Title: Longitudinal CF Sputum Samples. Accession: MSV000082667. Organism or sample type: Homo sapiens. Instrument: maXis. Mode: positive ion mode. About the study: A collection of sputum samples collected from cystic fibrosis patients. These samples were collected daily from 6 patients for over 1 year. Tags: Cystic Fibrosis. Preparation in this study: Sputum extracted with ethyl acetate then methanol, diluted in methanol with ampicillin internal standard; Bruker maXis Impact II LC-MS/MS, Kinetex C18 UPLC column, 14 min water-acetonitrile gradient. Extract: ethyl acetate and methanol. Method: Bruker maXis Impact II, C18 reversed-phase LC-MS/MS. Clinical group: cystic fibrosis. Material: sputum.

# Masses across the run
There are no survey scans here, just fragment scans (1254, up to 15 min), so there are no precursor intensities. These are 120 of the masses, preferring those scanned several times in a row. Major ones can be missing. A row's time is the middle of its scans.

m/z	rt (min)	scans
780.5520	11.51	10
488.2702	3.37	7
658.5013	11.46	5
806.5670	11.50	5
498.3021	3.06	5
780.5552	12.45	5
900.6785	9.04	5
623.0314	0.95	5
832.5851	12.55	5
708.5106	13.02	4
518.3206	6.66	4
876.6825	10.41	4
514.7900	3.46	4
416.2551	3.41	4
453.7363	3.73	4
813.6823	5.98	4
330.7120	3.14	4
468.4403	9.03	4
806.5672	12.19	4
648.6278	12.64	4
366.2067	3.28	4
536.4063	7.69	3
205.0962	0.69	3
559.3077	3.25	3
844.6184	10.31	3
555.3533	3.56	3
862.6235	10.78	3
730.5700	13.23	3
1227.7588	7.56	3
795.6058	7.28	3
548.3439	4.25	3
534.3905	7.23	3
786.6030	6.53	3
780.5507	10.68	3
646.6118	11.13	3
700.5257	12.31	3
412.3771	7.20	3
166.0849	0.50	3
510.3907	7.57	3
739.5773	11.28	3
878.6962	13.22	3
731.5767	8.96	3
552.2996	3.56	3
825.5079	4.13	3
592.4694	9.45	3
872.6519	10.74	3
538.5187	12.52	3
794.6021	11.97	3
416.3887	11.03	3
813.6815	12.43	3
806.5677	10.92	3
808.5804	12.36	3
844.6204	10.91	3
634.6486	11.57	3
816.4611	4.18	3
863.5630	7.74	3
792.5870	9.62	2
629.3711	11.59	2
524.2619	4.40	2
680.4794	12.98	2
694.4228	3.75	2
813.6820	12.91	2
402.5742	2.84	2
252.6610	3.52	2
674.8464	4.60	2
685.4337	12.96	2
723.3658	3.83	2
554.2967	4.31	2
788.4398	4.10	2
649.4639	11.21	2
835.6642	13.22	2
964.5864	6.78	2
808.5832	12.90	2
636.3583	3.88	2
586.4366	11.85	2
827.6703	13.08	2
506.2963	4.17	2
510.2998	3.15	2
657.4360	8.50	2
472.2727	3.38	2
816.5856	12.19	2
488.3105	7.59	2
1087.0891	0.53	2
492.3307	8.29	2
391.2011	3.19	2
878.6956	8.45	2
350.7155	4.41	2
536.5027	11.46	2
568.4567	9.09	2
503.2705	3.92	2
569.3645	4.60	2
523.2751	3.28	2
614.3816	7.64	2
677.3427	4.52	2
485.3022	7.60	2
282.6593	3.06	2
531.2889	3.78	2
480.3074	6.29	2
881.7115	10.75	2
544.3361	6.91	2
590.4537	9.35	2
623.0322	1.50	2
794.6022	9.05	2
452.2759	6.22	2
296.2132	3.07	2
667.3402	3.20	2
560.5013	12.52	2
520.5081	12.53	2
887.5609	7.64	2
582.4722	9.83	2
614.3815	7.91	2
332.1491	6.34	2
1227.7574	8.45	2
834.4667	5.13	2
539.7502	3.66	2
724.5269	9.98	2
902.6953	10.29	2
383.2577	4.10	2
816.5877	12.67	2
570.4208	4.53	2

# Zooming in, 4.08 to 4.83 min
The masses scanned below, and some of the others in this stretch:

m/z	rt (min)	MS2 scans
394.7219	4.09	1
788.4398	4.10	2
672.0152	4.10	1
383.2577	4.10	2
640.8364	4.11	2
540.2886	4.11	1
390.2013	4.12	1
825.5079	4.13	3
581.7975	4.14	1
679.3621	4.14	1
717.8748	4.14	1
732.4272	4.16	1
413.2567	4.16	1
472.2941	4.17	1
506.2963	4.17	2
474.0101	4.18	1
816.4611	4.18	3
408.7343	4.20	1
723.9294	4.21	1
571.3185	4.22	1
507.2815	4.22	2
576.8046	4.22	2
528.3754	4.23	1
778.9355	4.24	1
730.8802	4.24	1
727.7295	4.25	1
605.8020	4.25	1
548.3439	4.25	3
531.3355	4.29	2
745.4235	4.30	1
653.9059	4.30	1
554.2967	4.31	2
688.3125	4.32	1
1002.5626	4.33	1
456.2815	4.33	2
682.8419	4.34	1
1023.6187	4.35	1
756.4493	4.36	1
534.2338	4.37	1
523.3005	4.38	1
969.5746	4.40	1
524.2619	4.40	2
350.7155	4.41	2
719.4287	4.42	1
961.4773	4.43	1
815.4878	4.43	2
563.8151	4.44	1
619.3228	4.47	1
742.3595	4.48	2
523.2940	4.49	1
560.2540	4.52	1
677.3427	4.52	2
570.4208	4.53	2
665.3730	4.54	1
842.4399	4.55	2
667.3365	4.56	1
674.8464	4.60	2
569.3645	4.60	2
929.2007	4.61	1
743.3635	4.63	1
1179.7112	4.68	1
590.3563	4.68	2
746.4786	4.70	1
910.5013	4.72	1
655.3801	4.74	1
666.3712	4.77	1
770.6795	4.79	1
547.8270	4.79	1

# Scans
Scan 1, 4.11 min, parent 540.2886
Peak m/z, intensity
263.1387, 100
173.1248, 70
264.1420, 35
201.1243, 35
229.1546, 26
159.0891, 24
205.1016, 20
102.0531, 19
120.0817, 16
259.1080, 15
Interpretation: No annotation.

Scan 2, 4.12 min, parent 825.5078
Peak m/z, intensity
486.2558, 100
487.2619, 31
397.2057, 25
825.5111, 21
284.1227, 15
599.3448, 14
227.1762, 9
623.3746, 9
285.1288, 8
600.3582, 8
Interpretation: Best ion formula, uncertain: C39H69N8O11+.
Peak assignments: 285.1288 C10H17N6O4+ | 486.2558 C26H36N3O6+ | 599.3448 C26H47N8O8+ | 825.5111 C39H69N8O11+ (precursor)

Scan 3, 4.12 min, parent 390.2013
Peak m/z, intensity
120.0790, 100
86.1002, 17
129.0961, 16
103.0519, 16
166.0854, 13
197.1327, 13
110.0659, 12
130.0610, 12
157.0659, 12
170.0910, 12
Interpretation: Best ion formula, uncertain: C20H28N3O5+.
Peak assignments: 120.0790 C8H10N+ | 130.0610 C4H8N3O2+ | 166.0854 C9H12NO2+ | 170.0910 C7H12N3O2+

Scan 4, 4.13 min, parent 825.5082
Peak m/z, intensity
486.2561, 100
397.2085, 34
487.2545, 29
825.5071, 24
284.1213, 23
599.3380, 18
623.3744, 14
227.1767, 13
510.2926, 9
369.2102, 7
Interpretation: Best ion formula, uncertain: C39H69N8O11+.
Peak assignments: 284.1213 C12H18N3O5+ | 397.2085 C23H29N2O4+ | 486.2561 C26H36N3O6+ | 825.5071 C39H69N8O11+ (precursor)

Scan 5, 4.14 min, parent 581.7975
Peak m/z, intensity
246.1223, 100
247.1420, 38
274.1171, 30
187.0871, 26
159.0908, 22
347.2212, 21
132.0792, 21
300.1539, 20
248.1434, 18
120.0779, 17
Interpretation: By mass alone: 159.0908 C10H11N2+, 132.0792 C9H10N+. Possible markers: 159.0908 (tryptophan immonium).

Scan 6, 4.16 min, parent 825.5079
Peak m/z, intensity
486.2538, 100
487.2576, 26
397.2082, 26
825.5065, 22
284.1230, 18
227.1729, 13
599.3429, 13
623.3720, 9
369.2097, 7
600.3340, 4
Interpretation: Best ion formula, uncertain: C39H69N8O11+.
Peak assignments: 227.1729 C12H23N2O2+ | 600.3340 C30H50NO11+ | 825.5065 C39H69N8O11+ (precursor)

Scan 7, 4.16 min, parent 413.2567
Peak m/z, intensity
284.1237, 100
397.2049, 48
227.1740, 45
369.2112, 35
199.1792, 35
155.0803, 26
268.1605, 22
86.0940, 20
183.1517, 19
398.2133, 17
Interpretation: By mass alone: 155.0803 C7H11N2O2+.

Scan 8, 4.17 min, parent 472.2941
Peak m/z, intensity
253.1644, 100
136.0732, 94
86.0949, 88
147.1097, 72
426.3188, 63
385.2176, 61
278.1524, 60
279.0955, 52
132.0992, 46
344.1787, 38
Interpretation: No annotation.

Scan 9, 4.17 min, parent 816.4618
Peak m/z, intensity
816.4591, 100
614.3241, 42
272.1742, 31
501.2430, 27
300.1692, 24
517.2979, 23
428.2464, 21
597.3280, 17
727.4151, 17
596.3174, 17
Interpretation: Best ion formula, uncertain: C39H62N9O10+.
Peak assignments: 272.1742 C16H22N3O+ | 300.1692 C17H22N3O2+ | 614.3241 C30H44N7O7+ | 727.4151 C32H57N9O10+• | 816.4591 C39H62N9O10+ (precursor)

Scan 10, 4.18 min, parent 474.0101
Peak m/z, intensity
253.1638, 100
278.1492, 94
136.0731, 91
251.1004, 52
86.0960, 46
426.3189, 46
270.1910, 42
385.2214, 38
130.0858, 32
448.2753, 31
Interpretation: By mass alone: 130.0858 C6H12NO2+, 86.0960 C5H12N+. Possible markers: 86.0960 (leucine or isoleucine immonium).

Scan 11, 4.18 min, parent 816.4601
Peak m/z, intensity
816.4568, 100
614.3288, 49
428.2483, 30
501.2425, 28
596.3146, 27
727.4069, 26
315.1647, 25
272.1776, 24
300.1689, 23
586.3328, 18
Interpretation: Best ion formula, uncertain: C39H62N9O10+.
Peak assignments: 300.1689 C17H22N3O2+ | 727.4069 C36H55N8O8+ (C3H7NO2 lost) | 816.4568 C39H62N9O10+ (precursor)

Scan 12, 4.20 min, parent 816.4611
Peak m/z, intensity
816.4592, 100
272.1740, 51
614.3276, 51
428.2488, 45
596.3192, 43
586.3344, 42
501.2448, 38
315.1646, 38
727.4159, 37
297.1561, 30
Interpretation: Best ion formula, uncertain: C39H62N9O10+.
Peak assignments: 272.1740 C16H22N3O+ | 501.2448 C28H37O8+ | 586.3344 C33H48NO8+ | 727.4159 C32H57N9O10+• | 816.4592 C39H62N9O10+ (precursor)

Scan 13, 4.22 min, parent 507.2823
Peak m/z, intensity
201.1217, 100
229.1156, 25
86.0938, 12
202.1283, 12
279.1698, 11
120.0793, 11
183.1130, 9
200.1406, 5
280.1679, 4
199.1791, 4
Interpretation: Tentatively CC(C)CC(NC(=O)C(NC(=O)C(N)CCC(=O)O)C(C)C)C(=O)NC(Cc1ccccc1)C(=O)O or a related isomer (C25H38N4O7, [M+H]+). Class: Polypeptides.
Peak assignments: 120.0793 C8H10N+ | 201.1217 C9H17N2O3+ | 279.1698 C18H21N3+•

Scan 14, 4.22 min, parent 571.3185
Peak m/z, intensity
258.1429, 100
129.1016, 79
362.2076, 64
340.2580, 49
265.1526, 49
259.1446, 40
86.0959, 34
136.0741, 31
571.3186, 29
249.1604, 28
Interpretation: By mass alone: 129.1016 C6H13N2O+, 86.0959 C5H12N+. Possible markers: 86.0959 (leucine or isoleucine immonium). Formula candidates: C32H47N2O5S+ 0.32.

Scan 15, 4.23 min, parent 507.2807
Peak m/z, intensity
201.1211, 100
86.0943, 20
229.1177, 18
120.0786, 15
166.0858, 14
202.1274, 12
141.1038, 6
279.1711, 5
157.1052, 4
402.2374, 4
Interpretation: Tentatively CC(C)CC(NC(=O)C(NC(=O)C(N)CCC(=O)O)C(C)C)C(=O)NC(Cc1ccccc1)C(=O)O or a related isomer (C25H38N4O7, [M+H]+). Class: Polypeptides.
Peak assignments: 166.0858 C9H12NO2+ | 201.1211 C9H17N2O3+

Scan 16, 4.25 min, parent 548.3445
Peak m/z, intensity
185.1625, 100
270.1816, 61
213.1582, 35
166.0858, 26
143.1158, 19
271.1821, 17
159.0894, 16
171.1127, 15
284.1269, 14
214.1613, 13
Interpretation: Ion C28H46N5O6+, likely [M+H]+ of C28H45N5O6; structure open. Class: Polypeptides. A better scan would help confirm this.
Peak assignments: 166.0858 C9H12NO2+ | 213.1582 C11H21N2O2+ | 284.1269 C17H18NO3+

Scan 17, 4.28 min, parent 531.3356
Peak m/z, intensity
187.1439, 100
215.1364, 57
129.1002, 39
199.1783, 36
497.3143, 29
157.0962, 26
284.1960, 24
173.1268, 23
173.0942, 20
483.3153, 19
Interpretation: By mass alone: 157.0962 C7H13N2O2+.

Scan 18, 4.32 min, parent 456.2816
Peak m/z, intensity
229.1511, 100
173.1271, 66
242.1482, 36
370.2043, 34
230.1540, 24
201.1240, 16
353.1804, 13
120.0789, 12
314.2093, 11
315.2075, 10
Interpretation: By mass alone: 173.1271 C8H17N2O2+.

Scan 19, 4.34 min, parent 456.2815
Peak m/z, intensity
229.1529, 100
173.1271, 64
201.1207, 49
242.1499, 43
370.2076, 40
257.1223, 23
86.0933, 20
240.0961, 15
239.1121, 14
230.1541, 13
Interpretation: By mass alone: 173.1271 C8H17N2O2+.

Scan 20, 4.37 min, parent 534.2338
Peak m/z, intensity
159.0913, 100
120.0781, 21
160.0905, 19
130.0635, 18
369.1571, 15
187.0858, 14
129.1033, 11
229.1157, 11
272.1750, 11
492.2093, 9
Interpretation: Best ion formula, uncertain: C28H32N5O6+.
Peak assignments: 130.0635 C9H8N+ | 159.0913 C10H11N2+ | 187.0858 C11H11N2O+ | 272.1750 C18H24O2+• | 369.1571 C24H21N2O2+ | 492.2093 C27H30N3O6+ (CH2N2 lost)

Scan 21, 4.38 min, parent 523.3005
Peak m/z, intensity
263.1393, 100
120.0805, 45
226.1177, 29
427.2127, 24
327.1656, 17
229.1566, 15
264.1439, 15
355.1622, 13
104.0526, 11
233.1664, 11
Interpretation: By mass alone: 120.0805 C8H10N+. Possible markers: 120.0805 (phenylalanine immonium).

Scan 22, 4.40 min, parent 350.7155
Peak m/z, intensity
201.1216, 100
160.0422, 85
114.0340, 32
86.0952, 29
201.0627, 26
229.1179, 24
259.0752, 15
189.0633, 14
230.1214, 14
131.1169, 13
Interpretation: By mass alone: 131.1169 C6H15N2O+, 86.0952 C5H12N+. Possible markers: 86.0952 (leucine or isoleucine immonium).

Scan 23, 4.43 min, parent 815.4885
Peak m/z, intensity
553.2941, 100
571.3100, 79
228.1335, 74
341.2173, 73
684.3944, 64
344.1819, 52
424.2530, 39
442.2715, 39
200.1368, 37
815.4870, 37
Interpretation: Best ion formula, uncertain: C37H67N8O12+.
Peak assignments: 228.1335 C10H18N3O3+ | 424.2530 C20H34N5O5+ | 684.3944 C36H54N5O8+ | 815.4870 C37H67N8O12+ (precursor)

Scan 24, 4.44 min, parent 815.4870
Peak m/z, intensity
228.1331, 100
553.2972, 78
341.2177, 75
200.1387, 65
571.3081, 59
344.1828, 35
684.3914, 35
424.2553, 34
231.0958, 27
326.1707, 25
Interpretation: Best ion formula, uncertain: C37H67N8O12+.
Peak assignments: 200.1387 C9H18N3O2+ | 228.1331 C10H18N3O3+ | 231.0958 C9H15N2O5+ | 326.1707 C16H20N7O+ | 341.2177 C17H25N8+ | 344.1828 C20H26NO4+ | 424.2553 C25H34N3O3+ | 553.2972 C29H45O10+ | 571.3081 C29H47O11+

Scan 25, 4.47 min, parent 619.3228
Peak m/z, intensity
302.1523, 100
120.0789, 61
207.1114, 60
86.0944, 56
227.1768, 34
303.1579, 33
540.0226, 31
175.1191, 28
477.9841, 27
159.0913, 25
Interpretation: Best ion formula, uncertain: C33H43N6O6+.
Peak assignments: 120.0789 C8H10N+ | 159.0913 C10H11N2+ | 207.1114 C11H15N2O2+ | 227.1768 C17H23+ | 302.1523 C21H20NO+

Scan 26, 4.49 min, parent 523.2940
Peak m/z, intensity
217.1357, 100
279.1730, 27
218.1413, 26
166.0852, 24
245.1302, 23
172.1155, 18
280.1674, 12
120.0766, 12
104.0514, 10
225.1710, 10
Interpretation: Best ion formula, uncertain: C26H43N4O5S+.
Peak assignments: 104.0514 C4H10NS+ | 120.0766 C3H10N3O2+ | 166.0852 C9H12NO2+ | 217.1357 C10H21N2OS+ | 279.1730 C20H23O+

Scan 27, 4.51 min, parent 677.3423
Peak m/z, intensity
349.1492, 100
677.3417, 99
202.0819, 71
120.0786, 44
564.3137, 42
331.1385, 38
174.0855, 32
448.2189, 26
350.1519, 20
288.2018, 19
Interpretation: By mass alone: 174.0855 C6H12N3O3+.

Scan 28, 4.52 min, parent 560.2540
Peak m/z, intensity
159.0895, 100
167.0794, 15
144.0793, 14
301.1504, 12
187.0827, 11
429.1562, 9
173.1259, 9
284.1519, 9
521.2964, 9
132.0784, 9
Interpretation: Best ion formula, uncertain: C27H38N5O6S+. A better scan would help confirm this.
Peak assignments: 144.0793 C10H10N+ | 159.0895 C10H11N2+ | 167.0794 C8H11N2O2+ | 284.1519 C12H22N5OS+ | 429.1562 C21H25N4O4S+

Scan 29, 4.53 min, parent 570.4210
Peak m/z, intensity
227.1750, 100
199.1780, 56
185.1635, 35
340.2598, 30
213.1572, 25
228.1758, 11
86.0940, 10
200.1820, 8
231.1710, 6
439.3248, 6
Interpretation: Ion C29H56N5O6+, likely [M+H]+ of C29H55N5O6; structure open.
Peak assignments: 185.1635 C10H21N2O+ | 439.3248 C23H43N4O4+

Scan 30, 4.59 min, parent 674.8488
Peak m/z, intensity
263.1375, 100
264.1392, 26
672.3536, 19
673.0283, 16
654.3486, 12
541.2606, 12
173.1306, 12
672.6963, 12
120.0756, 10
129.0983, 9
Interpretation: By mass alone: 173.1306 C13H17+.

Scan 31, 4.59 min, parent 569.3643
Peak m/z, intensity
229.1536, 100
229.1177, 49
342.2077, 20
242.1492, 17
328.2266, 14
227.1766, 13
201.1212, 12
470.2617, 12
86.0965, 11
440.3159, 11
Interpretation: Best ion formula, uncertain: C27H49N6O7+.
Peak assignments: 86.0965 C5H12N+ | 201.1212 C9H17N2O3+ | 229.1177 C11H13N6+ | 229.1536 C11H21N2O3+

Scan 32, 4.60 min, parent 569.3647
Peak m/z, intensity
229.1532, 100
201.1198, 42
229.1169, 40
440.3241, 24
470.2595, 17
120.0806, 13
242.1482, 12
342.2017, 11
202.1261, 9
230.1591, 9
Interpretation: Best ion formula, uncertain: C27H49N6O7+. A better scan would help confirm this.
Peak assignments: 120.0806 C8H10N+ | 229.1169 C10H17N2O4+ | 229.1532 C11H21N2O3+ | 242.1482 C11H20N3O3+ | 342.2017 C18H30O6+• | 440.3241 C25H40N6O+•

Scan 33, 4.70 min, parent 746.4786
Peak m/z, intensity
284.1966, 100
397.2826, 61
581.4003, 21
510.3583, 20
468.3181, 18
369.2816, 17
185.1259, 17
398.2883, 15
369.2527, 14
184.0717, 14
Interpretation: Tentatively CCC(C)C(NC(=O)C(CC(C)C)NC(=O)C(NC(=O)C(CC(C)C)NC(=O)C(C)N)C(C)C)C(=O)NC(C)C(=O)NC(Cc1ccccc1)C(=O)O or a related isomer (C38H63N7O8, [M+H]+).
Possible structures for C38H63N7O8 [M+H]+ (probability): CCC(C)C(NC(=O)C(CC(C)C)NC(=O)C(NC(=O)C(CC(C)C)NC(=O)C(C)N)C(C)C)C(=O)NC(C)C(=O)NC(Cc1ccccc1)C(=O)O (0.17) | something else (0.83)
Peak assignments: 369.2816 C17H35N7O2+• | 397.2826 C25H37N2O2+ | 468.3181 C28H42N3O3+ | 510.3583 C21H48N7O7+

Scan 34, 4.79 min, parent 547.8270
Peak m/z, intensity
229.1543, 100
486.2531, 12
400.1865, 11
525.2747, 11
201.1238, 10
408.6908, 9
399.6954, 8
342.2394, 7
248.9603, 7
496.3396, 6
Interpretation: Unassigned.

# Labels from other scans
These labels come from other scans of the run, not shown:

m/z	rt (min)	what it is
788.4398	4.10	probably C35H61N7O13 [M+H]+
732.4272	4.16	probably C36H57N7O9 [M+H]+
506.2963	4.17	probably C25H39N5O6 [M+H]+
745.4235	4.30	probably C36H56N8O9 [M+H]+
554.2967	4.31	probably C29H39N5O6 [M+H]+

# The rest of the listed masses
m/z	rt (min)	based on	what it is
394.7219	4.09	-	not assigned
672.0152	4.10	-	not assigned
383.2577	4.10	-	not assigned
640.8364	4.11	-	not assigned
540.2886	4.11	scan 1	not assigned
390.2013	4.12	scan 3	tentatively C20H28N3O5+
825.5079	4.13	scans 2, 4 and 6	tentatively C39H69N8O11+
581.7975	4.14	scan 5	not assigned
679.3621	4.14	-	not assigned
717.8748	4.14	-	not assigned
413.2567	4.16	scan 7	not assigned
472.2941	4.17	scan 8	not assigned
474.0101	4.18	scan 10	not assigned
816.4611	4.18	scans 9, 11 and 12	tentatively C39H62N9O10+
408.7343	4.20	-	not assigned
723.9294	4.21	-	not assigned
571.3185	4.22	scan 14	not assigned
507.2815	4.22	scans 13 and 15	tentatively CC(C)CC(NC(=O)C(NC(=O)C(N)CCC(=O)O)C(C)C)C(=O)NC(Cc1ccccc1)C(=O)O or an isomer, C25H38N4O7 [M+H]+
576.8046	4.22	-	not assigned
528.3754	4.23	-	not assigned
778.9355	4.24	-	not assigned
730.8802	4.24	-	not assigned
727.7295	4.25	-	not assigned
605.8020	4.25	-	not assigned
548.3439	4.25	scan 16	probably C28H45N5O6 [M+H]+
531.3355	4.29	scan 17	not assigned
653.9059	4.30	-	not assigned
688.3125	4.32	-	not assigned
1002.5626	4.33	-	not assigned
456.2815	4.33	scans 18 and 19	not assigned
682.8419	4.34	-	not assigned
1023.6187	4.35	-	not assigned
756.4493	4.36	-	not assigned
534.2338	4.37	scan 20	tentatively C28H32N5O6+
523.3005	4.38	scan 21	not assigned
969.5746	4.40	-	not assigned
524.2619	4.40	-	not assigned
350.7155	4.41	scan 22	not assigned
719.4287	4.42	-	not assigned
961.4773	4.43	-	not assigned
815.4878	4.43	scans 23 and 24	tentatively C37H67N8O12+
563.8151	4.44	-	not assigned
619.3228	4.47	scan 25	tentatively C33H43N6O6+
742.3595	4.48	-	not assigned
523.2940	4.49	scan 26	tentatively C26H43N4O5S+
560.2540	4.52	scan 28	tentatively C27H38N5O6S+
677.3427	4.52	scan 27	not assigned
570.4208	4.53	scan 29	probably C29H55N5O6 [M+H]+
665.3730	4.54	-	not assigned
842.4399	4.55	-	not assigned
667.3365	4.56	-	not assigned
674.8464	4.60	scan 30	not assigned
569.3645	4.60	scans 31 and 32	tentatively C27H49N6O7+
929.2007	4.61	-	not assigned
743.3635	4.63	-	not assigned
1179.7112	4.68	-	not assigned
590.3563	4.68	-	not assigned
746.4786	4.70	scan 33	tentatively CCC(C)C(NC(=O)C(CC(C)C)NC(=O)C(NC(=O)C(CC(C)C)NC(=O)C(C)N)C(C)C)C(=O)NC(C)C(=O)NC(Cc1ccccc1)C(=O)O or an isomer, C38H63N7O8 [M+H]+
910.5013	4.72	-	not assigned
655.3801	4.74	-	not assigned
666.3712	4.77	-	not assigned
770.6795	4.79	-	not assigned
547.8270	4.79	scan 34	not assigned